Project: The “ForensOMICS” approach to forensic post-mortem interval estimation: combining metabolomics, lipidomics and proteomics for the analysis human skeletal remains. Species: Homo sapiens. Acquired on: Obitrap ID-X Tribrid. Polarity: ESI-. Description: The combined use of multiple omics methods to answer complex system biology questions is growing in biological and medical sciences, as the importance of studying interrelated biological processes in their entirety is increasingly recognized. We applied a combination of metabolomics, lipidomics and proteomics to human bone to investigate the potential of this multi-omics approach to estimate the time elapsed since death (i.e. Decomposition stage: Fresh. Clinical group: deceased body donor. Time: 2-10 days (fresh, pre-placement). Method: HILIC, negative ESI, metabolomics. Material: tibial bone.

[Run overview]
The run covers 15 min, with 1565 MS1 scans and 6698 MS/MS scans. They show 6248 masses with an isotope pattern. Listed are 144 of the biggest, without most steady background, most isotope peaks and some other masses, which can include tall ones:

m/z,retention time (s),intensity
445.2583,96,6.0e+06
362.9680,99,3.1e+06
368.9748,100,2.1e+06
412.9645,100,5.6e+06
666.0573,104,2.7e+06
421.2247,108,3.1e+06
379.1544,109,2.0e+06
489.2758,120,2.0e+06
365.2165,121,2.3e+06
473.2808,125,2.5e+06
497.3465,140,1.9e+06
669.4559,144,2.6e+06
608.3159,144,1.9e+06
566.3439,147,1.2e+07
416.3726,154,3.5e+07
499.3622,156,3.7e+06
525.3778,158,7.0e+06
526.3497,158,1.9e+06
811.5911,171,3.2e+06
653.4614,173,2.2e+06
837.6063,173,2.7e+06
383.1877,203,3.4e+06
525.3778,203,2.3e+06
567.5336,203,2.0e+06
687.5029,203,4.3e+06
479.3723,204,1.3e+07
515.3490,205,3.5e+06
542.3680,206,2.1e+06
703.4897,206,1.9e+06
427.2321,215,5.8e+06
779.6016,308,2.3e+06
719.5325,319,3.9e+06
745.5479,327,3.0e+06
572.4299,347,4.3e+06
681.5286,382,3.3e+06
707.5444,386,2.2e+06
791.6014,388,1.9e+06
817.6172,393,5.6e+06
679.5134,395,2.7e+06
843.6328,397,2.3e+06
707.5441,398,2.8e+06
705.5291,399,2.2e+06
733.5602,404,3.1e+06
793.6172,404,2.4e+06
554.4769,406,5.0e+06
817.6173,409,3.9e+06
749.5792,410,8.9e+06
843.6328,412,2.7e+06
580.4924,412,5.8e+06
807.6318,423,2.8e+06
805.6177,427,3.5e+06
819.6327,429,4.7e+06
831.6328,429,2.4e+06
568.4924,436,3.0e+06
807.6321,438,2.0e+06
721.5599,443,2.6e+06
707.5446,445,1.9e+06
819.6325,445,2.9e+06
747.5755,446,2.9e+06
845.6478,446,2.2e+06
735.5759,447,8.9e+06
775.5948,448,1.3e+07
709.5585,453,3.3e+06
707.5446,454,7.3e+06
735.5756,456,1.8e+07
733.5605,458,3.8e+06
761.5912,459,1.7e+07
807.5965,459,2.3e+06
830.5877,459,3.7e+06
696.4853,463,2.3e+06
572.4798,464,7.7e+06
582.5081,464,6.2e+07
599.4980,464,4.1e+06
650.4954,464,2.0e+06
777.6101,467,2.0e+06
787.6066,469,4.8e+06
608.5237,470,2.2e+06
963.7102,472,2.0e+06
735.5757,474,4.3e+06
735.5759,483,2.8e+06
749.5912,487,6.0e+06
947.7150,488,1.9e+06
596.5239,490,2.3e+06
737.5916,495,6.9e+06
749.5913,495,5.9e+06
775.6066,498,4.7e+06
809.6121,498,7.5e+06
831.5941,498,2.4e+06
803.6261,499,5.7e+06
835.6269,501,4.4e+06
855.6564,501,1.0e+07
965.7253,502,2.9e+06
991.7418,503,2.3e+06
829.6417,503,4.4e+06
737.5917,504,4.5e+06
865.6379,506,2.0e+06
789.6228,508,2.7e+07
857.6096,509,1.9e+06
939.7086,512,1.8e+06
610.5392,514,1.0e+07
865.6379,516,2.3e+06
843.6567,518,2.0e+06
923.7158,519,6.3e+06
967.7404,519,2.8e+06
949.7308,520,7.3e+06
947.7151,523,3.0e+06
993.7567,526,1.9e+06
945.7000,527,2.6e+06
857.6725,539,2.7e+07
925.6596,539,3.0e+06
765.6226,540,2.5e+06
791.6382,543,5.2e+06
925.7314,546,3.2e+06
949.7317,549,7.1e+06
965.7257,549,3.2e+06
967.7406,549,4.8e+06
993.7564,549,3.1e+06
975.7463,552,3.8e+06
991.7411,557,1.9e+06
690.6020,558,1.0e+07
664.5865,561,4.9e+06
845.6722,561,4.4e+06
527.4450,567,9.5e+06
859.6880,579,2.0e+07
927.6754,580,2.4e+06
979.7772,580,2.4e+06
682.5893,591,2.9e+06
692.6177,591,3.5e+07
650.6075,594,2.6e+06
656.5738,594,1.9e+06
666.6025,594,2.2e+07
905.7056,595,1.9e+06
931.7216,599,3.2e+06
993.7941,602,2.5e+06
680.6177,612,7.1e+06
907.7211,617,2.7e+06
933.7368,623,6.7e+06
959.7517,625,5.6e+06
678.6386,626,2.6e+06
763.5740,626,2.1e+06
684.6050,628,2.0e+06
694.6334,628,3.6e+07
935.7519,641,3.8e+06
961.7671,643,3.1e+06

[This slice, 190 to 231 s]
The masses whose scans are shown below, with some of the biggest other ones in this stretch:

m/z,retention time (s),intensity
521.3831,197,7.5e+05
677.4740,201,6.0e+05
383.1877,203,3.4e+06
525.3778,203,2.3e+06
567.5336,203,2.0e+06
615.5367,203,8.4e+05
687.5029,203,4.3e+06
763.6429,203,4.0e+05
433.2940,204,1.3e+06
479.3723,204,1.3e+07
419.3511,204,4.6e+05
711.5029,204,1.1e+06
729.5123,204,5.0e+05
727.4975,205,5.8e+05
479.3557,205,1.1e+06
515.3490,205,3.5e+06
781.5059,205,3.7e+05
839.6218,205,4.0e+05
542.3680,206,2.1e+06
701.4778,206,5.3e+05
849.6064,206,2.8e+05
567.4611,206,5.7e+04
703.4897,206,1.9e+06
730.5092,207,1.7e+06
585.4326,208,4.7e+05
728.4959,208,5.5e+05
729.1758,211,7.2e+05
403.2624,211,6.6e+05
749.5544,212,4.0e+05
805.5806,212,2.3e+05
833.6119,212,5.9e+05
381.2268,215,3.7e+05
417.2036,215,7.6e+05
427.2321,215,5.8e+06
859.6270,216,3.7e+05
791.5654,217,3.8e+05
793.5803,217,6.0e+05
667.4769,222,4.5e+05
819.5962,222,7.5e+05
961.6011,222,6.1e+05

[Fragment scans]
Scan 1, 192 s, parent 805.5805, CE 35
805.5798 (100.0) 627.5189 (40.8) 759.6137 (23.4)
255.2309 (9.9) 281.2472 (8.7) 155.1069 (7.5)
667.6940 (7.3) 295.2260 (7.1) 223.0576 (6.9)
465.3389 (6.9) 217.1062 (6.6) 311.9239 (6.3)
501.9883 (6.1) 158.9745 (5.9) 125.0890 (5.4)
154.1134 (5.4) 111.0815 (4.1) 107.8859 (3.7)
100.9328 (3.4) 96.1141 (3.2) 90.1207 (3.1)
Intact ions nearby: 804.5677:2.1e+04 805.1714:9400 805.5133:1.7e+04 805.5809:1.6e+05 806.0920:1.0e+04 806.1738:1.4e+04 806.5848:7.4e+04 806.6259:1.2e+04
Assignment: Unknown.

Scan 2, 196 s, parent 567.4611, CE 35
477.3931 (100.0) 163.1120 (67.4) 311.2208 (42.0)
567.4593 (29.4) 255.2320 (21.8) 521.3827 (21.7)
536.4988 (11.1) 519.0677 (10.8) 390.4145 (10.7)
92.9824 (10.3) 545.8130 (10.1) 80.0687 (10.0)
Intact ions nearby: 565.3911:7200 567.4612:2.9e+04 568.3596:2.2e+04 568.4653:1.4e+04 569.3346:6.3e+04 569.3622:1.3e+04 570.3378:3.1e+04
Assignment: Ion formula probably C34H63O6-.
Annotated peaks:
567.4593 = C34H63O6- (precursor)
477.3931 = C30H53O4- (C4H10O2 lost)
311.2208 = C18H31O4-
255.2320 = C16H31O2-
163.1120 = C11H15O-

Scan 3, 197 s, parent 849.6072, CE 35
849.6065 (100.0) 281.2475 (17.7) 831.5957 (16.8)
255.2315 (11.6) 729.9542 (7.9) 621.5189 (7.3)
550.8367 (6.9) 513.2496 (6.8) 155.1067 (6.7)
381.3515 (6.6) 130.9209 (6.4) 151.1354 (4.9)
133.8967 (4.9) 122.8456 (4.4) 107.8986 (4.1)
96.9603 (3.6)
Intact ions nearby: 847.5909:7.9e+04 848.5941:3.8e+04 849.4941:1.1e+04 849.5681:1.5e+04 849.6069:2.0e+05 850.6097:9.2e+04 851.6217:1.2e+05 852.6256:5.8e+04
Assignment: Precursor loses H2O to 831.5957.

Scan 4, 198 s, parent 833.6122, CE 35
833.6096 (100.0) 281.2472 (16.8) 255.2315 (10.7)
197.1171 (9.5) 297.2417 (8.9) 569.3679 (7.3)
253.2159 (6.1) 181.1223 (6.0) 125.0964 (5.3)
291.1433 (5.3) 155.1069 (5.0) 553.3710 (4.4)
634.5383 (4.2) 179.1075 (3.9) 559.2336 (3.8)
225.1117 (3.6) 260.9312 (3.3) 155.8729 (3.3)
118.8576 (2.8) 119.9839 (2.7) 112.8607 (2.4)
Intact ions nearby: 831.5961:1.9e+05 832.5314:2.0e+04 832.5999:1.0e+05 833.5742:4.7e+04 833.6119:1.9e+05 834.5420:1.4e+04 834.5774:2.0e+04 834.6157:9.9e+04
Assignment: Ion formula probably C49H85O10-.
Annotated peaks:
833.6096 = C49H85O10- (precursor)
569.3679 = C31H53O9-
553.3710 = C31H53O8-
297.2417 = C18H33O3-
291.1433 = C13H23O7-
281.2472 = C18H33O2-
255.2315 = C16H31O2-
253.2159 = C16H29O2-
225.1117 = C12H17O4-
197.1171 = C11H17O3-
181.1223 = C11H17O2-
179.1075 = C11H15O2-
155.1069 = C9H15O2-
125.0964 = C8H13O-

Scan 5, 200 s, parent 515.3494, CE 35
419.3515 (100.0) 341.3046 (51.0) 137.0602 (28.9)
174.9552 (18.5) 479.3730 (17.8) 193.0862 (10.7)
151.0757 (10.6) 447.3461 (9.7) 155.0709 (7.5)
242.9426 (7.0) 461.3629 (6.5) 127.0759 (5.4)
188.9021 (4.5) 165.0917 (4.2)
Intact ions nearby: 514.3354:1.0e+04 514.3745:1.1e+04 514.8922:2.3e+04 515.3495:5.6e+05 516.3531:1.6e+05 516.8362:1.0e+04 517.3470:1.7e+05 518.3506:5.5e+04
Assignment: Ion formula probably C29H52ClO5-.
Annotated peaks:
479.3730 = C29H51O5- (HCl lost)
447.3461 = C28H47O4-
419.3515 = C27H47O3- (C2H5ClO2 lost)
341.3046 = C21H41O3- (C8H11ClO2 lost)
193.0862 = C11H13O3-
165.0917 = C10H13O2-
155.0709 = C8H11O3-
151.0757 = C9H11O2-
137.0602 = C8H9O2-
127.0759 = C7H11O2-

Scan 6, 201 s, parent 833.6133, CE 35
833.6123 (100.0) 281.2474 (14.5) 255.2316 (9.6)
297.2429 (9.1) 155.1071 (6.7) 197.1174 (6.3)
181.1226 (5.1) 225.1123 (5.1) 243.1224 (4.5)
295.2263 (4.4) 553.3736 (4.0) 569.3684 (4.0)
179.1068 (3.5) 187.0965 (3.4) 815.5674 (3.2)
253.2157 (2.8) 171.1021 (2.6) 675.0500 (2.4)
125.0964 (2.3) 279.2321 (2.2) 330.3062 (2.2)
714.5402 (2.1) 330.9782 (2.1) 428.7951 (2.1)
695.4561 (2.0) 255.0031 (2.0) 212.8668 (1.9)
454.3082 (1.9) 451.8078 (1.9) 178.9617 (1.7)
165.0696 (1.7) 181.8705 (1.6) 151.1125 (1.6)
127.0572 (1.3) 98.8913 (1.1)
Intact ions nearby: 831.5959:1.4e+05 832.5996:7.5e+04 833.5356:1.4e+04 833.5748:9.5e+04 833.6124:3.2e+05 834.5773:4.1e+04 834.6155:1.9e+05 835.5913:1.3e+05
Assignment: Ion formula probably C49H85O10-.
Annotated peaks:
833.6123 = C49H85O10- (precursor)
714.5402 = C44H74O7-•
295.2263 = C18H31O3-
281.2474 = C18H33O2-
279.2321 = C18H31O2-
255.2316 = C16H31O2-
253.2157 = C16H29O2-
243.1224 = C12H19O5-
225.1123 = C12H17O4-
197.1174 = C11H17O3-
187.0965 = C9H15O4-
181.1226 = C11H17O2-
179.1068 = C11H15O2-
171.1021 = C9H15O3-
165.0696 = C13H9-
155.1071 = C9H15O2-
151.1125 = C10H15O-
125.0964 = C8H13O-

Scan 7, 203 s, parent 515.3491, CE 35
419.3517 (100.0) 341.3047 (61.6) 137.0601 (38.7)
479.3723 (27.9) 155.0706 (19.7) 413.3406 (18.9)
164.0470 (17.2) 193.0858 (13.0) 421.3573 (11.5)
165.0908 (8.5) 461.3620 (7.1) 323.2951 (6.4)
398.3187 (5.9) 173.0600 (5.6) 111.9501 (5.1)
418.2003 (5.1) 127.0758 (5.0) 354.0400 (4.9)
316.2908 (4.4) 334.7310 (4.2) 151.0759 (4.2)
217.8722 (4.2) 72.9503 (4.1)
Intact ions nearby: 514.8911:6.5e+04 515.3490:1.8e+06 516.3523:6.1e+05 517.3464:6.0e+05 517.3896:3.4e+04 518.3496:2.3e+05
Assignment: Ion formula probably C29H52ClO5-.
Annotated peaks:
479.3723 = C29H51O5- (HCl lost)
461.3620 = C29H49O4-
419.3517 = C27H47O3- (C2H5ClO2 lost)
413.3406 = C28H45O2-
341.3047 = C21H41O3- (C8H11ClO2 lost)
193.0858 = C11H13O3-
173.0600 = C11H9O2-
165.0908 = C10H13O2-
164.0470 = C9H8O3-•
155.0706 = C8H11O3-
151.0759 = C9H11O2-
137.0601 = C8H9O2-
127.0758 = C7H11O2-

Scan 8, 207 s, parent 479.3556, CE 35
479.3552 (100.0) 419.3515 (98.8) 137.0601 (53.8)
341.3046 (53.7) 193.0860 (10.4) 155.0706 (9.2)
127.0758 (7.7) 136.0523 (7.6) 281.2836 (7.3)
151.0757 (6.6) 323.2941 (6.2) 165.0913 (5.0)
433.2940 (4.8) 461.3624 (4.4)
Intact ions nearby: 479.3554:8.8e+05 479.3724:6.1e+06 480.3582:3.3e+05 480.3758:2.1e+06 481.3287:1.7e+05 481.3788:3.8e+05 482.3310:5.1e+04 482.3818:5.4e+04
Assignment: Formula candidates: C29H51O3S-, score 0.22. The spectrum may be mixed.

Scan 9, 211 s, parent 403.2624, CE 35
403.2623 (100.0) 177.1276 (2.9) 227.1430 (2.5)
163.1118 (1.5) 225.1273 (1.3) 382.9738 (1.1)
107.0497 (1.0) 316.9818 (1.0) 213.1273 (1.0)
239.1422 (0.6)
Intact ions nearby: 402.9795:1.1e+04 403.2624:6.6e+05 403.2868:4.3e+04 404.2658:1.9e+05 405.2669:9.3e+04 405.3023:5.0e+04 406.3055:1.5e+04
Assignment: Likely formula C28H36O2 ([M-H]-, ion C28H35O2-). Class: Benzene and substituted derivatives.
Annotated peaks:
403.2623 = C28H35O2- (precursor)
239.1422 = C17H19O- (C11H16O lost)
227.1430 = C16H19O- (C12H16O lost)
225.1273 = C16H17O- (C12H18O lost)
213.1273 = C15H17O- (C13H18O lost)
177.1276 = C12H17O-
163.1118 = C11H15O-
107.0497 = C7H7O-

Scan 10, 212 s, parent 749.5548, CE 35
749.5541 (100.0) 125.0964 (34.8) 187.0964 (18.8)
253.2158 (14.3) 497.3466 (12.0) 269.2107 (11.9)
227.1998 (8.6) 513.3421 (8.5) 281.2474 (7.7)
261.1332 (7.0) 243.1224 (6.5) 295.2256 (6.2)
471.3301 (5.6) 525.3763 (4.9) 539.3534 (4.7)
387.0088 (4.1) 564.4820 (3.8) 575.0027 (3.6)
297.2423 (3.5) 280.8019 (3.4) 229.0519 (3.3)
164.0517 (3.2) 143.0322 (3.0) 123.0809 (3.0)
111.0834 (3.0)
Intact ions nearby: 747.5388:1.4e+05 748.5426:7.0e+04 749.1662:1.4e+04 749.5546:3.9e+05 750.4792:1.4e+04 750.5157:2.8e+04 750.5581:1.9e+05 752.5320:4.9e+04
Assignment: Formula C44H78O9 ([M-H]-), rings plus double bonds: 6. No structure assigned.
Annotated peaks:
749.5541 = C44H77O9- (precursor)
525.3763 = C30H53O7-
513.3421 = C28H49O8-
497.3466 = C28H49O7-
471.3301 = C26H47O7-
297.2423 = C18H33O3-
295.2256 = C18H31O3-
281.2474 = C18H33O2-
269.2107 = C16H29O3-
261.1332 = C12H21O6-
253.2158 = C16H29O2-
243.1224 = C12H19O5-
227.1998 = C14H27O2-
187.0964 = C9H15O4-
125.0964 = C8H13O-
123.0809 = C8H11O-

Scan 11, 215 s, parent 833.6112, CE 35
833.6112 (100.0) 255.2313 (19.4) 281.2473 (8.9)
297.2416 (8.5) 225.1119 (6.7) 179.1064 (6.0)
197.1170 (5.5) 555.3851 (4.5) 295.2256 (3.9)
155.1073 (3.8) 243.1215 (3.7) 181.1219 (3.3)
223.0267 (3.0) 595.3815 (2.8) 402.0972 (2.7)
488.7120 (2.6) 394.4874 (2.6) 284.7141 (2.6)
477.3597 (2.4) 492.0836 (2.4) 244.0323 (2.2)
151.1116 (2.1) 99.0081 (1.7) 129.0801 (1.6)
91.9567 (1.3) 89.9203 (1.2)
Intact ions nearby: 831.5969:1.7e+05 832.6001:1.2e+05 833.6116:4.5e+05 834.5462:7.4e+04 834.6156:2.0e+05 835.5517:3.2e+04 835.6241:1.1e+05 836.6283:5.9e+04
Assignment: Ion formula probably C49H85O10-.
Annotated peaks:
833.6112 = C49H85O10- (precursor)
595.3815 = C33H55O9-
297.2416 = C18H33O3-
295.2256 = C18H31O3-
281.2473 = C18H33O2-
255.2313 = C16H31O2-
225.1119 = C12H17O4-
197.1170 = C11H17O3-
181.1219 = C11H17O2-
179.1064 = C11H15O2-
155.1073 = C9H15O2-
151.1116 = C10H15O-
99.0081 = C4H3O3-

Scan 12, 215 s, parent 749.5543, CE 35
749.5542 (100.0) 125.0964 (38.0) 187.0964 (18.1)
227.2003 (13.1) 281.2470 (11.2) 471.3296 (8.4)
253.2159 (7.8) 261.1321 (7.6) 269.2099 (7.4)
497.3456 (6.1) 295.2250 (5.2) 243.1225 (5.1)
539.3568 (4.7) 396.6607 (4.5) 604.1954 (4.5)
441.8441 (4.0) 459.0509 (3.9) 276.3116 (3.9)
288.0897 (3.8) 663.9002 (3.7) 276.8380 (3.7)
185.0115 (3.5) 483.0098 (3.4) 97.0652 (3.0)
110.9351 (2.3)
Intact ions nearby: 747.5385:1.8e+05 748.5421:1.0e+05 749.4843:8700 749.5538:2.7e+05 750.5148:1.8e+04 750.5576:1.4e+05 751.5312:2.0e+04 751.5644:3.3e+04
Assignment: Formula candidates: C44H77O9-, score 0.87. The first would be C44H78O9 as [M-H]-. If C44H77O9-: peaks explained: 539.3568 C30H51O8-, 497.3456 C28H49O7-, 471.3296 C26H47O7-, 281.2470 C18H33O2-, 269.2099 C16H29O3-, 261.1321 C12H21O6-, 253.2159 C16H29O2-, 243.1225 C12H19O5-, 227.2003 C14H27O2-, 187.0964 C9H15O4-, 125.0964 C8H13O-, 97.0652 C6H9O-.

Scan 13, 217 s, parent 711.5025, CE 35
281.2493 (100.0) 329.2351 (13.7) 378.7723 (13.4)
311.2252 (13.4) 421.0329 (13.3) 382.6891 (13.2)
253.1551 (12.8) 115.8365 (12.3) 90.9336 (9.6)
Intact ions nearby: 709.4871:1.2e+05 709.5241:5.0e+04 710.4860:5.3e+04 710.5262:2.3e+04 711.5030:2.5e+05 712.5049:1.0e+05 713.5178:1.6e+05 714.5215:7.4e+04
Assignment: Ion formula probably C40H71O10-.

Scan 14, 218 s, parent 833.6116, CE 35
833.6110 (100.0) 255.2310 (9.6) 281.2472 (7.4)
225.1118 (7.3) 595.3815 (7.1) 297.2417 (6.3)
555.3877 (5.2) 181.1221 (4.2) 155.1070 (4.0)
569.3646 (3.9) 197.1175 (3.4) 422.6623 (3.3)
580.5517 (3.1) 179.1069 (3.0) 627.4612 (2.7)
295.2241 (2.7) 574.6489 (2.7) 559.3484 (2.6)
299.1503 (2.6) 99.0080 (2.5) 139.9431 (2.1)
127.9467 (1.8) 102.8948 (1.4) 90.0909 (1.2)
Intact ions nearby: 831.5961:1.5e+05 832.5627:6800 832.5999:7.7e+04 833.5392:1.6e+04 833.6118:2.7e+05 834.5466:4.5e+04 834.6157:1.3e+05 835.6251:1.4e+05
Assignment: Ion formula probably C49H85O10-.
Annotated peaks:
833.6110 = C49H85O10- (precursor)
627.4612 = C39H63O6-
595.3815 = C33H55O9-
569.3646 = C31H53O9-
555.3877 = C31H55O8-
297.2417 = C18H33O3-
281.2472 = C18H33O2-
255.2310 = C16H31O2-
225.1118 = C12H17O4-
197.1175 = C11H17O3-
181.1221 = C11H17O2-
179.1069 = C11H15O2-
155.1070 = C9H15O2-
99.0080 = C4H3O3-

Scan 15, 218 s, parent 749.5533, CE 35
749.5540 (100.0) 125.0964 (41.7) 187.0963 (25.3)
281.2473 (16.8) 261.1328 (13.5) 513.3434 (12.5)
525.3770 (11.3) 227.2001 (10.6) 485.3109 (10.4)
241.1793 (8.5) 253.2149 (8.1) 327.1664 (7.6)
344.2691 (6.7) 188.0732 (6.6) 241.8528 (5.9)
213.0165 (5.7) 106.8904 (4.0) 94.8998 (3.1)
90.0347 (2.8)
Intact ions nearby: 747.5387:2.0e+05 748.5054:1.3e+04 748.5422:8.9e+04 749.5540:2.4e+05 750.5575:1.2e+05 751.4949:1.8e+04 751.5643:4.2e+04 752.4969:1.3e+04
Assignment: No confident match or formula.

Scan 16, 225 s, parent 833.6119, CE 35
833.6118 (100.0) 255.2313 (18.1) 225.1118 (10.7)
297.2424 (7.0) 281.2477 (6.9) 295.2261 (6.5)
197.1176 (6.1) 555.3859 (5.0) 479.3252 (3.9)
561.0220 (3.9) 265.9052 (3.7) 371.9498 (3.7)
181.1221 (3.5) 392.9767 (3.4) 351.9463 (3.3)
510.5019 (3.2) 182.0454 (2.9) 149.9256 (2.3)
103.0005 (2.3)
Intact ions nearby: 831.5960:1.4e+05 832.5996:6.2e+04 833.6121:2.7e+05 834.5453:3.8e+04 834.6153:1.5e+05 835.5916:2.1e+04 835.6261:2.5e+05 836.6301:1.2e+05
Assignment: Ion formula probably C49H85O10-.
Annotated peaks:
833.6118 = C49H85O10- (precursor)
555.3859 = C31H55O8-
297.2424 = C18H33O3-
295.2261 = C18H31O3-
281.2477 = C18H33O2-
255.2313 = C16H31O2-
225.1118 = C12H17O4-
197.1176 = C11H17O3-
181.1221 = C11H17O2-

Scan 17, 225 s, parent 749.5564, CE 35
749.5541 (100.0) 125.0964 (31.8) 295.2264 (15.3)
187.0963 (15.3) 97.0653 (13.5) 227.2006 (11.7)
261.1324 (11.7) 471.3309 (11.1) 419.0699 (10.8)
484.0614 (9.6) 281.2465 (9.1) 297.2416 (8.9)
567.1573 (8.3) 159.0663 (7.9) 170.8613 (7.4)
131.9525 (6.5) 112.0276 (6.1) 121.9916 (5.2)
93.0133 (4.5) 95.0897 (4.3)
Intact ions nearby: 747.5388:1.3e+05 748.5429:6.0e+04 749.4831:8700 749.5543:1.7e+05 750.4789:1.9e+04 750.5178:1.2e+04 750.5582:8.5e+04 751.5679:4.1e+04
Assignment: Formula candidates: C45H73N4O5-, score 0.26.

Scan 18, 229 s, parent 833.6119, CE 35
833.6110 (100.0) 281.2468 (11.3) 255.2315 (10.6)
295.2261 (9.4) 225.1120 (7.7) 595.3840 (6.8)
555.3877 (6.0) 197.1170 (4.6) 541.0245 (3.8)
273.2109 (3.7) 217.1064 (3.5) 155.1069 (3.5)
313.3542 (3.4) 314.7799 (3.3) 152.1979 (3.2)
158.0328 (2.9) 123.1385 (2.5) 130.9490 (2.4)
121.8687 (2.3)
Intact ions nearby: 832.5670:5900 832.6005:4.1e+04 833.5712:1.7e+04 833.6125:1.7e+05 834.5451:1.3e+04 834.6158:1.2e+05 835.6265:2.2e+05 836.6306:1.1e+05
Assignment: Ion formula probably C49H85O10-.
Annotated peaks:
833.6110 = C49H85O10- (precursor)
555.3877 = C31H55O8-
295.2261 = C18H31O3-
281.2468 = C18H33O2-
255.2315 = C16H31O2-
225.1120 = C12H17O4-
217.1064 = C10H17O5-
197.1170 = C11H17O3-
155.1069 = C9H15O2-

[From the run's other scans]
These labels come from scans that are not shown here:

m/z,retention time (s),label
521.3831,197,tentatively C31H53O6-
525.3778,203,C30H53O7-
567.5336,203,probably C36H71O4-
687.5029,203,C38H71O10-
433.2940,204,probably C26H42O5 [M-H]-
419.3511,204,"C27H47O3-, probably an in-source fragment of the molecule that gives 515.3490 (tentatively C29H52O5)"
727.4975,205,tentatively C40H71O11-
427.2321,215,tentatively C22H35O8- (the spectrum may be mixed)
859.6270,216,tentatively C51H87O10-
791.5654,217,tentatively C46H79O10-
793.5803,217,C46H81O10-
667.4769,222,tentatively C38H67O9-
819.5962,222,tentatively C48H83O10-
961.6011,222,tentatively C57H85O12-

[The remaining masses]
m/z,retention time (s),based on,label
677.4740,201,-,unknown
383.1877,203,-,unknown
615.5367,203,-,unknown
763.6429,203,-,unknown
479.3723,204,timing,probably [M-H]- of the molecule that gives 515.3490 (tentatively C29H52O5)
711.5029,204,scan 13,tentatively C40H71O10-
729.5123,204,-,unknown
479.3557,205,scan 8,unknown
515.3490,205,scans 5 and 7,"tentatively C29H52ClO5-, which with 479.3723, 542.3680 and 419.3511 fits [M+Cl]- of C29H52O5"
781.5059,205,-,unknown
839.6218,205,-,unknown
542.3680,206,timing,probably [M+NO3]- of the molecule that gives 515.3490 (tentatively C29H52O5)
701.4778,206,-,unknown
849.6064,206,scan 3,unknown
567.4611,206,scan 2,tentatively C34H63O6-
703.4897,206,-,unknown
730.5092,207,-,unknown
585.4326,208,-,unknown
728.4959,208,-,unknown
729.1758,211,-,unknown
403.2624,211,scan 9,probably C28H36O2 [M-H]-
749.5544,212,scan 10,probably C44H78O9 [M-H]-
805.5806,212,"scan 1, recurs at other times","unknown (perhaps background, or a peak's tail)"
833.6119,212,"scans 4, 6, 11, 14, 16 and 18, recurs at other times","tentatively C49H85O10- (perhaps background, or a peak's tail)"
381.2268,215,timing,probably [M-H]- of the molecule that gives 427.2321 (tentatively C21H34O6)
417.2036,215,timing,probably [M+Cl]- of the molecule that gives 427.2321 (tentatively C21H34O6)

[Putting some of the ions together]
- At 205 s, 4 masses probably come from one molecule, C29H52O5: 515.3490 [M+Cl]-, 479.3723 [M-H]-, 542.3680 [M+NO3]- and 419.3511 fragment.
- At 215 s, 3 masses probably come from one molecule, C21H34O6: 427.2321 [M+HCOO]-, 381.2268 [M-H]- and 417.2036 [M+Cl]-.